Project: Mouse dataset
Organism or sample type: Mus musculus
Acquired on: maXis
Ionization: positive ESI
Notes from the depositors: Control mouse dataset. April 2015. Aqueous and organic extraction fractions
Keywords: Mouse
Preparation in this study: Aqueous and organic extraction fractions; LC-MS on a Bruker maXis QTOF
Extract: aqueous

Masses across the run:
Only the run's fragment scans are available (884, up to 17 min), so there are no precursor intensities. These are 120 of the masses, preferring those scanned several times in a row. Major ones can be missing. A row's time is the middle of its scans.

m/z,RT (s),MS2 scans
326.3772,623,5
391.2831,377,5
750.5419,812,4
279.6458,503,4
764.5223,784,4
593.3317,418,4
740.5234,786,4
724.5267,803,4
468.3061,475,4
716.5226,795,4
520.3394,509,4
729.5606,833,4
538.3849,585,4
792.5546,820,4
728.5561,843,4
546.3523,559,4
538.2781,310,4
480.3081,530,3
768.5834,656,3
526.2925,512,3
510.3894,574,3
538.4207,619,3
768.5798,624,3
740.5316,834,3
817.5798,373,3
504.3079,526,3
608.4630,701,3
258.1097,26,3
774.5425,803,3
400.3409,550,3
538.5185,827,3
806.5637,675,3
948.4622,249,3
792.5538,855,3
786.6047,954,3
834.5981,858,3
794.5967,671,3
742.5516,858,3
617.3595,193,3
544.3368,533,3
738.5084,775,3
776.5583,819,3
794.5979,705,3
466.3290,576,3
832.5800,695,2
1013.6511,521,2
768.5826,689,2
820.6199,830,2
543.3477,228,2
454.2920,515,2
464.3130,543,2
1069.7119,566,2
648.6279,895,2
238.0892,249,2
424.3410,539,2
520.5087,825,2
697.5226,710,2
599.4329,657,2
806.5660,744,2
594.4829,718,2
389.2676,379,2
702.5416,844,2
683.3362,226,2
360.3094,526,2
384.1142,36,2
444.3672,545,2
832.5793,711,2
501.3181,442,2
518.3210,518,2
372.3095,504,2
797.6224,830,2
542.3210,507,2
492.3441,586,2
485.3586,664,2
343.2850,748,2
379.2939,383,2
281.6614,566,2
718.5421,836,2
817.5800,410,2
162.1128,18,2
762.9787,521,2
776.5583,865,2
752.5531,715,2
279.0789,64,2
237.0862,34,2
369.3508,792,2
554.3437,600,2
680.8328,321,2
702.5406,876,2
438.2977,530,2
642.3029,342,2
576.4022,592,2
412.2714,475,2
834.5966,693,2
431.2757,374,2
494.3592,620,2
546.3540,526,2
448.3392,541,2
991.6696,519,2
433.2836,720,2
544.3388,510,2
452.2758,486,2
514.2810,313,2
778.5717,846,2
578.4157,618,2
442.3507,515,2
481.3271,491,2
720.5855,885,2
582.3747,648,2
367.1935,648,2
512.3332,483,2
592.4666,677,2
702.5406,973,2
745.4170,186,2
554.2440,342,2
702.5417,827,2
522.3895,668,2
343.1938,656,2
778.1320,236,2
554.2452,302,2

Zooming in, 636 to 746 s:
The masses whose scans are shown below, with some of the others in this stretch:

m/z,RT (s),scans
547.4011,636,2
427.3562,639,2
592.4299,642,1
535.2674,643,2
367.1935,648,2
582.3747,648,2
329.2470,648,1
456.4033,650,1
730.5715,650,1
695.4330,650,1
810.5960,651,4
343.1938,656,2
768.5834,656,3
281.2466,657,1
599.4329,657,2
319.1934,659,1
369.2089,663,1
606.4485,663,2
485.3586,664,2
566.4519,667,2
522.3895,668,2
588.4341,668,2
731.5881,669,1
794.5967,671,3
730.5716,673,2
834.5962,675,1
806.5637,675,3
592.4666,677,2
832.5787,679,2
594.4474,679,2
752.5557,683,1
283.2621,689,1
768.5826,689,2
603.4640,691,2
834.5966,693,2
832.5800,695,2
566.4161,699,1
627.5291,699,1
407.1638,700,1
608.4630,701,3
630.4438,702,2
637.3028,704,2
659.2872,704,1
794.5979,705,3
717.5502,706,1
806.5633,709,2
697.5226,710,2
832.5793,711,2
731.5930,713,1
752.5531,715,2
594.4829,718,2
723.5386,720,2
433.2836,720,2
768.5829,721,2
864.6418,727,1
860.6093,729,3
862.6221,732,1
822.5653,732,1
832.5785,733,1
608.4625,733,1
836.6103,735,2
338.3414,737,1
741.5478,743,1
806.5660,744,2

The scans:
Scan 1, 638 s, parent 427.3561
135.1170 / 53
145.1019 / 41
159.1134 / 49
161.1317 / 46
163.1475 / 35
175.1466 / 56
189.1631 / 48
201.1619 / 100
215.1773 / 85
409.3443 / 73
Composition C29H47O2+; not identified further. Confidence 1.00.
Peak formulas, by exact mass:
- 135.1170 C10H15+
- 161.1317 C12H17+
- 163.1475 C12H19+
- 175.1466 C13H19+
- 189.1631 C14H21+
- 201.1619 C15H21+
- 215.1773 C16H23+
- 409.3443 C29H45O+

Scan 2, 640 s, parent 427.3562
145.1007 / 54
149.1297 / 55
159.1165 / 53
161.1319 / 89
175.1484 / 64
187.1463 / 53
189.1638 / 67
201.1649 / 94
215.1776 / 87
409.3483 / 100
Small ions: 161.1319 C12H17+, 159.1165 C12H15+, 145.1007 C11H13+.

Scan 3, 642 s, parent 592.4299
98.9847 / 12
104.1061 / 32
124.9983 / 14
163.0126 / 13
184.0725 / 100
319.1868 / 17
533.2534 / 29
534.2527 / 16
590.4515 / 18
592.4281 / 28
LPC 23:1, C31H62NO7P, [M+H]+; lysophosphatidylcholine by its class-specific fragments.
Peak formulas, by exact mass:
- 98.9847 H4O4P+
- 104.1061 C5H14NO+
- 592.4281 C31H63NO7P+ precursor

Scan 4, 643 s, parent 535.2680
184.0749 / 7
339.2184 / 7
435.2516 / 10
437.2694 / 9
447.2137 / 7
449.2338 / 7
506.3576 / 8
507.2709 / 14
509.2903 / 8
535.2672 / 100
Mass differences fit CO to 507.2709.

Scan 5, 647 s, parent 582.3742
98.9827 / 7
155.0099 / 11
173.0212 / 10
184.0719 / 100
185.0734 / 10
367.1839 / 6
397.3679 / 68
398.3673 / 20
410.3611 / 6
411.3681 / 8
Probably PS O-22:0, C28H56NO9P, as [M+H]+. Confidence 0.76.
Peak formulas, by exact mass:
- 155.0099 C3H8O5P+
- 173.0212 C3H10O6P+
- 397.3679 C25H49O3+
- 410.3611 C25H48NO3+

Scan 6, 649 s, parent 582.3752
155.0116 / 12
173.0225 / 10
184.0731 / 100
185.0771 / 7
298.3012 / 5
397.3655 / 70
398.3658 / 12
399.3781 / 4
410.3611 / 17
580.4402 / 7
Likely formula C28H56NO9P ([M+H]+, ion C28H57NO9P+). Confidence 0.97.
Peak formulas, by exact mass:
- 397.3655 C25H49O3+
- 410.3611 C25H48NO3+

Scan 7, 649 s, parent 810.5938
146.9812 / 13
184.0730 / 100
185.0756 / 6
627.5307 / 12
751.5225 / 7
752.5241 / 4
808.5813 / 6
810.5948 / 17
Composition C44H86NNaO8P+; not identified further. Confidence 0.95.
Peak formulas, by exact mass:
- 146.9812 C2H5NaO4P+
- 751.5225 C41H77NaO8P+
- 810.5948 C44H86NNaO8P+ precursor

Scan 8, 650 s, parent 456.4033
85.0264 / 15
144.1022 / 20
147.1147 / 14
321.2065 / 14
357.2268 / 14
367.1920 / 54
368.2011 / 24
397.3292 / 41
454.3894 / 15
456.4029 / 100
Tentative composition C27H54NO4+. Much of the strong signal is not assigned to this ion.

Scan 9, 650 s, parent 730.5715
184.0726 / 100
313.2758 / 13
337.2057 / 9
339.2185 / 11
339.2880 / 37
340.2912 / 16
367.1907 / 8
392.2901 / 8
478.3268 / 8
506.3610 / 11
Tentative composition C41H81NO7P+. Confidence 0.80.
Peak formulas, by exact mass:
- 313.2758 C22H35N+•
- 339.2185 C22H29NO2+•
- 339.2880 C21H39O3+
- 392.2901 C20H43NO4P+
- 478.3268 C24H49NO6P+
- 506.3610 C26H53NO6P+

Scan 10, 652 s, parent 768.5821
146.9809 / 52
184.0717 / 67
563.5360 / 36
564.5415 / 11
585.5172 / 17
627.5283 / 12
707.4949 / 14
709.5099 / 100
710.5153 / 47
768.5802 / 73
Ion C42H84NNaO7P+; neutral C42H84NO7P, RDBE 2; structure open.
Peak formulas, by exact mass:
- 146.9809 C2H5NaO4P+
- 709.5099 C39H75NaO7P+

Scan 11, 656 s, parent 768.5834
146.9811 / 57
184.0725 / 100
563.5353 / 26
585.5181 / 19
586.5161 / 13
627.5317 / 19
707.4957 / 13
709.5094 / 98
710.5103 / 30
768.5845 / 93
Mass differences fit C3H9N to 709.5094. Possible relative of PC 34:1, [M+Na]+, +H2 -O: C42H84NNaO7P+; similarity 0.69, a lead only.

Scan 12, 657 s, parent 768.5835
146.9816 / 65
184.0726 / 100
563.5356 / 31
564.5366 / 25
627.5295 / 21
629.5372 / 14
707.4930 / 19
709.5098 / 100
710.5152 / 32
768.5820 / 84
Mass differences fit C3H9N to 709.5098. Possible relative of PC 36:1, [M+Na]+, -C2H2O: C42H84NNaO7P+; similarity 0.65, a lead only.

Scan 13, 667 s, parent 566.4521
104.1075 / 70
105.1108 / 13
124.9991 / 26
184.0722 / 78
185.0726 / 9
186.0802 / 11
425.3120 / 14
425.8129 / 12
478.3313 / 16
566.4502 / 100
Tentatively the lipid LPC O-22:0 (C30H64NO6P, [M+H]+). Confidence 0.59.
Peak formulas, by exact mass:
- 104.1075 C5H14NO+
- 124.9991 C2H6O4P+
- 566.4502 C30H65NO6P+ precursor

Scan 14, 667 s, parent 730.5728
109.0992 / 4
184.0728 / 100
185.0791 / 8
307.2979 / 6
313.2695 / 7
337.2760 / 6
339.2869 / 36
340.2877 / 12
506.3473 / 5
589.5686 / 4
Tentative composition C41H81NO7P+. A better scan would help confirm this. Confidence 0.86.
Peak formulas, by exact mass:
- 307.2979 C21H39O+
- 339.2869 C21H39O3+
- 589.5686 C36H78O3P+

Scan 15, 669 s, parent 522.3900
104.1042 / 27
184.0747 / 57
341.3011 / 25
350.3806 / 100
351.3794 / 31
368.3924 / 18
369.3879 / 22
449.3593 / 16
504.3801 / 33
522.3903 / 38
Tentative composition C27H57NO6P+.

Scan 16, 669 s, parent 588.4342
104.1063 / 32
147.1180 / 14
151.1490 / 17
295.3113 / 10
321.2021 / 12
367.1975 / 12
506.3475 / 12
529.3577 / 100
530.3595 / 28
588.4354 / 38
Elutes with scan 13, and the two masses fit one molecule, C30H64NO6P, as [M+H]+ there and [M+Na]+ here. Probably LPC O-22:0, C30H64NO6P, as [M+Na]+. A better scan would help confirm this. Confidence 0.71.
Peak formulas, by exact mass:
- 104.1063 C5H14NO+
- 529.3577 C27H55NaO6P+
- 588.4354 C30H64NNaO6P+ precursor

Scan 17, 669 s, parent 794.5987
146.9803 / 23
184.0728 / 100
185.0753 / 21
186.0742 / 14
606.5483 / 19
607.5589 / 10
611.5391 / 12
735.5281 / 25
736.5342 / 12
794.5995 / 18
Tentatively the lipid LPC 38:5 (C46H84NO7P, [M+H]+). Confidence 0.56.
Peak formulas, by exact mass:
- 611.5391 C41H71O3+
- 735.5281 C43H76O7P+
- 794.5995 C46H85NO7P+ precursor

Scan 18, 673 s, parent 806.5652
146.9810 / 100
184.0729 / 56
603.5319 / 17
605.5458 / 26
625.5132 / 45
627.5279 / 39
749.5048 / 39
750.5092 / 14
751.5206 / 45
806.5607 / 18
Tentative composition C46H81NO8P+. Confidence 0.61.
Peak formulas, by exact mass:
- 603.5319 C39H71O4+
- 605.5458 C39H73O4+
- 749.5048 C43H74O8P+
- 751.5206 C43H76O8P+
- 806.5607 C46H81NO8P+ precursor

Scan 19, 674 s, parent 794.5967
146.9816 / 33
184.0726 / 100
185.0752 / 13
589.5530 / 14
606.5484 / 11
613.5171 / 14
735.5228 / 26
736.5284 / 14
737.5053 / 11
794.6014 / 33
Mass differences fit C3H9N to 735.5228. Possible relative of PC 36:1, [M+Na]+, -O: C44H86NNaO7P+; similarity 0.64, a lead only.

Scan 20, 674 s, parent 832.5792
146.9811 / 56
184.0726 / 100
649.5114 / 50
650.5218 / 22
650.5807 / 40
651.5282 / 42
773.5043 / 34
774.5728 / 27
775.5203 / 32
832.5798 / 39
Tentative composition C46H84NNaO8P+. Confidence 0.76.
Peak formulas, by exact mass:
- 146.9811 C2H5NaO4P+
- 773.5043 C43H75NaO8P+
- 775.5203 C43H77NaO8P+
- 832.5798 C46H84NNaO8P+ precursor

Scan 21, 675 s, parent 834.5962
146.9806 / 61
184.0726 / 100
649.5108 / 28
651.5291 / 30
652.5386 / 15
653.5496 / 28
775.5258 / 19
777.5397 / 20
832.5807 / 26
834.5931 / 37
Tentatively the lipid PC 40:6 (C48H84NO8P, [M+H]+). A better scan would help confirm this. Confidence 0.62.
Peak formulas, by exact mass:
- 649.5108 C36H74O7P+
- 652.5386 C39H75NO4P+
- 775.5258 C45H76O8P+
- 777.5397 C45H78O8P+
- 834.5931 C48H85NO8P+ precursor

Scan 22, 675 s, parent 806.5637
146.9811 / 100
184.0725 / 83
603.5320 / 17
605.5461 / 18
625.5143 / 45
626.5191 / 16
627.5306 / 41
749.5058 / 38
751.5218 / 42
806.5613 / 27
Tentative composition C46H81NO8P+. Confidence 0.61.
Peak formulas, by exact mass:
- 603.5320 C39H71O4+
- 605.5461 C39H73O4+
- 627.5306 C41H71O4+
- 749.5058 C43H74O8P+
- 751.5218 C43H76O8P+
- 806.5613 C46H81NO8P+ precursor

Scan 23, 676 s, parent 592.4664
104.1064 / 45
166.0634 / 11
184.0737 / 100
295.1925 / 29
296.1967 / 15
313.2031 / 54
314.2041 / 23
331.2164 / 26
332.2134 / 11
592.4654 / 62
Tentatively the lipid LPC O-24:1 (C32H66NO6P, [M+H]+). Confidence 0.56.
Peak formulas, by exact mass:
- 104.1064 C5H14NO+
- 166.0634 C5H13NO3P+
- 296.1967 C13H31NO4P+
- 592.4654 C32H67NO6P+ precursor

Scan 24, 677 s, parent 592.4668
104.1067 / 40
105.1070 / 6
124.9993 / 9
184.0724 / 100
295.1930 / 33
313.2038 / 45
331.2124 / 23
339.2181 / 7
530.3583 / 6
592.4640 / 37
Tentative composition C32H67NO6P+. Confidence 0.71.
Peak formulas, by exact mass:
- 104.1067 C5H14NO+
- 124.9993 C2H6O4P+

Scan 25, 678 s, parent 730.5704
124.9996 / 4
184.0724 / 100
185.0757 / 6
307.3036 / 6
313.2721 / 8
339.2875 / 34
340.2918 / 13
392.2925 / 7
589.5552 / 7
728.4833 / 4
Composition C41H81NO7P+; not identified further. Confidence 0.91.
Peak formulas, by exact mass:
- 124.9996 C2H6O4P+
- 313.2721 C19H37O3+
- 339.2875 C21H39O3+
- 589.5552 C39H73O3+

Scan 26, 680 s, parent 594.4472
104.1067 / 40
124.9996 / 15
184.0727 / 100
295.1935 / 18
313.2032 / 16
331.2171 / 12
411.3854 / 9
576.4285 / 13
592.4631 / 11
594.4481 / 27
Fragments are those of a lysophosphatidylcholine. Mass fits LPC 23:0, C31H64NO7P, as [M+H]+. Branching and the place of the chain on the backbone are not determined.
Peak formulas, by exact mass:
- 104.1067 C5H14NO+
- 124.9996 C2H6O4P+
- 594.4481 C31H65NO7P+ precursor

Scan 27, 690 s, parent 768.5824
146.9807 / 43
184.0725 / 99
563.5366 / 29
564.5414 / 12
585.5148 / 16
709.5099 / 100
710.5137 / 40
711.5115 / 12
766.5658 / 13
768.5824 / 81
Level 4: C42H84NO7P | [M+Na]+.
Peak formulas, by exact mass:
- 146.9807 C2H5NaO4P+
- 709.5099 C39H75NaO7P+
- 768.5824 C42H84NNaO7P+ precursor

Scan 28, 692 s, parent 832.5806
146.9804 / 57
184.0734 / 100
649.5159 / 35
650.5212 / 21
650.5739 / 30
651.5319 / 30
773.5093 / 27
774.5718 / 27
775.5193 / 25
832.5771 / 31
Tentative composition C46H84NNaO8P+. Confidence 0.73.
Peak formulas, by exact mass:
- 146.9804 C2H5NaO4P+
- 773.5093 C43H75NaO8P+
- 774.5718 C44H82NNaO6P+
- 775.5193 C43H77NaO8P+
- 832.5771 C46H84NNaO8P+ precursor

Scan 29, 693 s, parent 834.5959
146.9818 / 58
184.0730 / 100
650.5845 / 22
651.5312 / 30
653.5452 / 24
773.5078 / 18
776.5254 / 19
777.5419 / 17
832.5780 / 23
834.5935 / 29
Likely formula C48H84NO8P ([M+H]+, ion C48H85NO8P+). Confidence 0.82.
Peak formulas, by exact mass:
- 776.5254 C44H75NO8P+
- 777.5419 C45H78O8P+
- 834.5935 C48H85NO8P+ precursor

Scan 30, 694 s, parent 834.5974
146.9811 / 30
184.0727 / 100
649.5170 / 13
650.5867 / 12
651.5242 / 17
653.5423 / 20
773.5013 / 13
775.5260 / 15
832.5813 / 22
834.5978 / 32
Probably PC 40:6, C48H84NO8P, as [M+H]+. Confidence 0.89.
Peak formulas, by exact mass:
- 775.5260 C45H76O8P+
- 834.5978 C48H85NO8P+ precursor

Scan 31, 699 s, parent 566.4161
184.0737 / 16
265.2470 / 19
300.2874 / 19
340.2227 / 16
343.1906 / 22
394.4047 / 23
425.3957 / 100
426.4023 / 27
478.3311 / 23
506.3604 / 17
Tentative composition C29H61NO7P+. Confidence 0.74.
Peak formulas, by exact mass:
- 300.2874 C18H38NO2+
- 340.2227 C15H35NO5P+
- 394.4047 C26H52NO+
- 425.3957 C27H53O3+
- 478.3311 C24H49NO6P+
- 506.3604 C26H53NO6P+

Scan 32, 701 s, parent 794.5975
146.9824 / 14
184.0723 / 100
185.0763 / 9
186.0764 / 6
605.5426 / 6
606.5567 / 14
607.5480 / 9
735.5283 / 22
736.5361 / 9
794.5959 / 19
Mass differences fit C3H9N to 735.5283. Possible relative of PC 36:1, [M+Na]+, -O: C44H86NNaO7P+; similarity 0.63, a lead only.

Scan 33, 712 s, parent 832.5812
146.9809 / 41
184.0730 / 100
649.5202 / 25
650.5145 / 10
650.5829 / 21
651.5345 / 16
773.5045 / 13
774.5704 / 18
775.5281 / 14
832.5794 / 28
Likely formula C48H82NO8P ([M+H]+, ion C48H83NO8P+). Confidence 0.84.
Peak formulas, by exact mass:
- 773.5045 C45H74O8P+
- 775.5281 C45H76O8P+
- 832.5794 C48H83NO8P+ precursor

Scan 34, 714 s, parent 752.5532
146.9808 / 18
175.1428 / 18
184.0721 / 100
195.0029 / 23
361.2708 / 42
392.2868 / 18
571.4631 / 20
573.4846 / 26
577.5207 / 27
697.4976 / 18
Tentative composition C41H80NNaO7P+. This ion alone may not settle the call. Confidence 0.60.
Peak formulas, by exact mass:
- 146.9808 C2H5NaO4P+
- 195.0029 C3H9NaO6P+

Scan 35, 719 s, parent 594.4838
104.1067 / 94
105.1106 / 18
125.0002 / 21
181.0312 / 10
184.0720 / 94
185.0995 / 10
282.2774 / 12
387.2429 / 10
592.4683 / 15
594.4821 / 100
Probably LPC O-24:0, C32H68NO6P, as [M+H]+. Confidence 0.76.
Peak formulas, by exact mass:
- 104.1067 C5H14NO+
- 125.0002 C2H6O4P+
- 282.2774 C18H36NO+
- 594.4821 C32H69NO6P+ precursor

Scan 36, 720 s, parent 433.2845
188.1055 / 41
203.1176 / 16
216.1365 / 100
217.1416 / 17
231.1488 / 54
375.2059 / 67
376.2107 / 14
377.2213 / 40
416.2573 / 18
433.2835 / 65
[M+H]+ of C28H36N2O2; best candidate, uncertain: CCOc1ccc2c(c1)C(C)=CC(C)(C)N2c1cc(OCC)cc2c1NC(C)(C)C=C2C. A better scan would help confirm this. Confidence 0.67.
Chance of each structure for C28H36N2O2 [M+H]+:
- CCOc1ccc2c(c1)C(C)=CC(C)(C)N2c1cc(OCC)cc2c1NC(C)(C)C=C2C 67%
- none of these 33%
Peak formulas, by exact mass:
- 188.1055 C12H14NO+
- 203.1176 C12H15N2O+
- 216.1365 C14H18NO+
- 231.1488 C14H19N2O+
- 375.2059 C24H27N2O2+
- 377.2213 C24H29N2O2+
- 416.2573 C28H34NO2+
- 433.2835 C28H37N2O2+ precursor

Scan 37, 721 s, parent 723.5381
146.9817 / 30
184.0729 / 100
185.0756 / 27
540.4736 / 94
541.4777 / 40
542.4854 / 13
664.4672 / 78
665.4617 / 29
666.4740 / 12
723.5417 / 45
Composition C39H77N2NaO6P+; not identified further. Confidence 0.99.
Peak formulas, by exact mass:
- 146.9817 C2H5NaO4P+
- 664.4672 C36H68NNaO6P+
- 665.4617 C35H67N2NaO6P+
- 723.5417 C39H77N2NaO6P+ precursor

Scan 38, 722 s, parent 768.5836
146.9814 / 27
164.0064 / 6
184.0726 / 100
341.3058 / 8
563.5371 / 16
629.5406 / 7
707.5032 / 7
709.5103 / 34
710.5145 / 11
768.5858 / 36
Tentative composition C44H83NO7P+. A better scan would help confirm this. Confidence 0.85.
Peak formulas, by exact mass:
- 341.3058 C21H41O3+
- 563.5371 C37H71O3+
- 709.5103 C41H74O7P+
- 768.5858 C44H83NO7P+ precursor

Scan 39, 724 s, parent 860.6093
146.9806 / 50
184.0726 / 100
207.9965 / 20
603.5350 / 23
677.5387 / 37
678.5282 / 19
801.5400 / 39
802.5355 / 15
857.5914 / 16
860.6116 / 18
Tentative composition C50H87NO8P+. Confidence 0.56.
Peak formulas, by exact mass:
- 603.5350 C39H71O4+
- 801.5400 C47H78O8P+
- 802.5355 C46H77NO8P+
- 860.6116 C50H87NO8P+ precursor

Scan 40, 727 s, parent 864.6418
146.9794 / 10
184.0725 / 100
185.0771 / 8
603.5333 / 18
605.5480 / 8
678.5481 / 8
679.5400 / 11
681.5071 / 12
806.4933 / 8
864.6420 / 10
[M+H]+ of PC 42:5, C50H90NO8P. Confidence 0.92.
Peak formulas, by exact mass:
- 603.5333 C39H71O4+
- 605.5480 C39H73O4+
- 679.5400 C41H76O5P+
- 681.5071 C39H72NO6P+•
- 864.6420 C50H91NO8P+ precursor

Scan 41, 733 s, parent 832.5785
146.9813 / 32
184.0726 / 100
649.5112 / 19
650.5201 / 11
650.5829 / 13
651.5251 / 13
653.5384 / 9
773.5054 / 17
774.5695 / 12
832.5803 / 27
Tentative composition C46H84NNaO8P+. Confidence 0.61. Class: Glycerophospholipids.
Peak formulas, by exact mass:
- 146.9813 C2H5NaO4P+
- 650.5201 C37H74NNaO4P+
- 773.5054 C43H75NaO8P+
- 832.5803 C46H84NNaO8P+ precursor

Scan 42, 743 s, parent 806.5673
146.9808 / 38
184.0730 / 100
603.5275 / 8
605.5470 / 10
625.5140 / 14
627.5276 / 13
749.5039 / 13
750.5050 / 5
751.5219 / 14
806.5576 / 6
Tentatively the lipid PC 38:6 (C46H80NO8P, [M+H]+). Confidence 0.61.
Peak formulas, by exact mass:
- 605.5470 C39H73O4+
- 751.5219 C43H76O8P+
- 806.5576 C46H81NO8P+ precursor

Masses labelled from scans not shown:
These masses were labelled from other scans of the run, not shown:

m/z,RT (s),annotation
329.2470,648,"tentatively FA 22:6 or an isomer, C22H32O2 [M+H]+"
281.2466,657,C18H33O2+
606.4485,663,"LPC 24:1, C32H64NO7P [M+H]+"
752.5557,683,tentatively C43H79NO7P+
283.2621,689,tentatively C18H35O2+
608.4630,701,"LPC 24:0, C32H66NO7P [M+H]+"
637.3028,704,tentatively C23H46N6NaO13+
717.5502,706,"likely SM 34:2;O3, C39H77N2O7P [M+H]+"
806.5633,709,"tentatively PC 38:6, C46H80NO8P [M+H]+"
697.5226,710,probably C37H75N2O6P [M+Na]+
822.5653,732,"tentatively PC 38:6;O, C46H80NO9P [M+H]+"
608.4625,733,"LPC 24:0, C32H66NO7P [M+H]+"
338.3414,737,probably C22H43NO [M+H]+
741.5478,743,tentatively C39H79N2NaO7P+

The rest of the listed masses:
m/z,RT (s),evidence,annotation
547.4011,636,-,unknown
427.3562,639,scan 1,C29H47O2+
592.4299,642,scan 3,"LPC 23:1, C31H62NO7P [M+H]+"
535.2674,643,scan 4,unknown
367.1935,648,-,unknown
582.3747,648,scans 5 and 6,"likely PS O-22:0, C28H56NO9P [M+H]+"
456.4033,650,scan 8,tentatively C27H54NO4+ (the spectrum may be mixed)
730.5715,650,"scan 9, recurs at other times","tentatively C41H81NO7P+ (perhaps background, or a peak's tail)"
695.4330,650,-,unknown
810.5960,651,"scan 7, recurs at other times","C44H86NNaO8P+ (perhaps background, or a peak's tail)"
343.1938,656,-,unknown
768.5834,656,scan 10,C42H84NNaO7P+
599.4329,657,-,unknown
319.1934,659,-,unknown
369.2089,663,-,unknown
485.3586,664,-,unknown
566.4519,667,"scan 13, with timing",probably [M+H]+ of the molecule that gives 588.4341 (likely LPC O-22:0)
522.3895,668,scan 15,tentatively C27H57NO6P+
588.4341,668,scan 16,"likely LPC O-22:0, C30H64NO6P [M+Na]+"
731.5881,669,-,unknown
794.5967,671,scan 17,"tentatively LPC 38:5, C46H84NO7P [M+H]+"
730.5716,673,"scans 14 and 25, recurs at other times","tentatively C41H81NO7P+ (perhaps background, or a peak's tail)"
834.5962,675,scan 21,"tentatively PC 40:6, C48H84NO8P [M+H]+"
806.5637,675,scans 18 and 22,tentatively C46H81NO8P+
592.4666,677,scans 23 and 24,"tentatively LPC O-24:1, C32H66NO6P [M+H]+"
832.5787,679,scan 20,tentatively C46H84NNaO8P+
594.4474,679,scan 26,"LPC 23:0, C31H64NO7P [M+H]+"
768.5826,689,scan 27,probably C42H84NO7P [M+Na]+
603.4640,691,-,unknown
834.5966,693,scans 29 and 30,"likely PC 40:6, C48H84NO8P [M+H]+"
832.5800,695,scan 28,tentatively C46H84NNaO8P+
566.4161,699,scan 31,tentatively C29H61NO7P+
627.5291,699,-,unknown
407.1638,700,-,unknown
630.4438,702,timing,probably [M+Na]+ of the molecule that gives 608.4630 (LPC 24:0)
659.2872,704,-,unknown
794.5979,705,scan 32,unknown
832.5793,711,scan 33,probably C48H82NO8P [M+H]+
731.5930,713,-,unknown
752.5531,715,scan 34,tentatively C41H80NNaO7P+
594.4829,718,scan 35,"likely LPC O-24:0, C32H68NO6P [M+H]+"
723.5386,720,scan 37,C39H77N2NaO6P+
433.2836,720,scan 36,"tentatively CCOc1ccc2c(c1)C(C)=CC(C)(C)N2c1cc(OCC)cc2c1NC(C)(C)C=C2C, C28H36N2O2 [M+H]+, usually a lab contaminant"
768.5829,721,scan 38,tentatively C44H83NO7P+
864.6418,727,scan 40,"PC 42:5, C50H90NO8P [M+H]+"
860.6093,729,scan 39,tentatively C50H87NO8P+
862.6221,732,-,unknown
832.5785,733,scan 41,tentatively C46H84NNaO8P+
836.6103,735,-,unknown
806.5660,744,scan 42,"tentatively PC 38:6, C46H80NO8P [M+H]+"

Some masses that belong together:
- At 668 s, 2 masses probably come from one molecule, likely LPC O-22:0 (C30H64NO6P): 588.4341 [M+Na]+ and 566.4519 [M+H]+.
- At 701 s, 2 masses probably come from one molecule, LPC 24:0 (C32H66NO7P): 608.4630 [M+H]+ and 630.4438 [M+Na]+.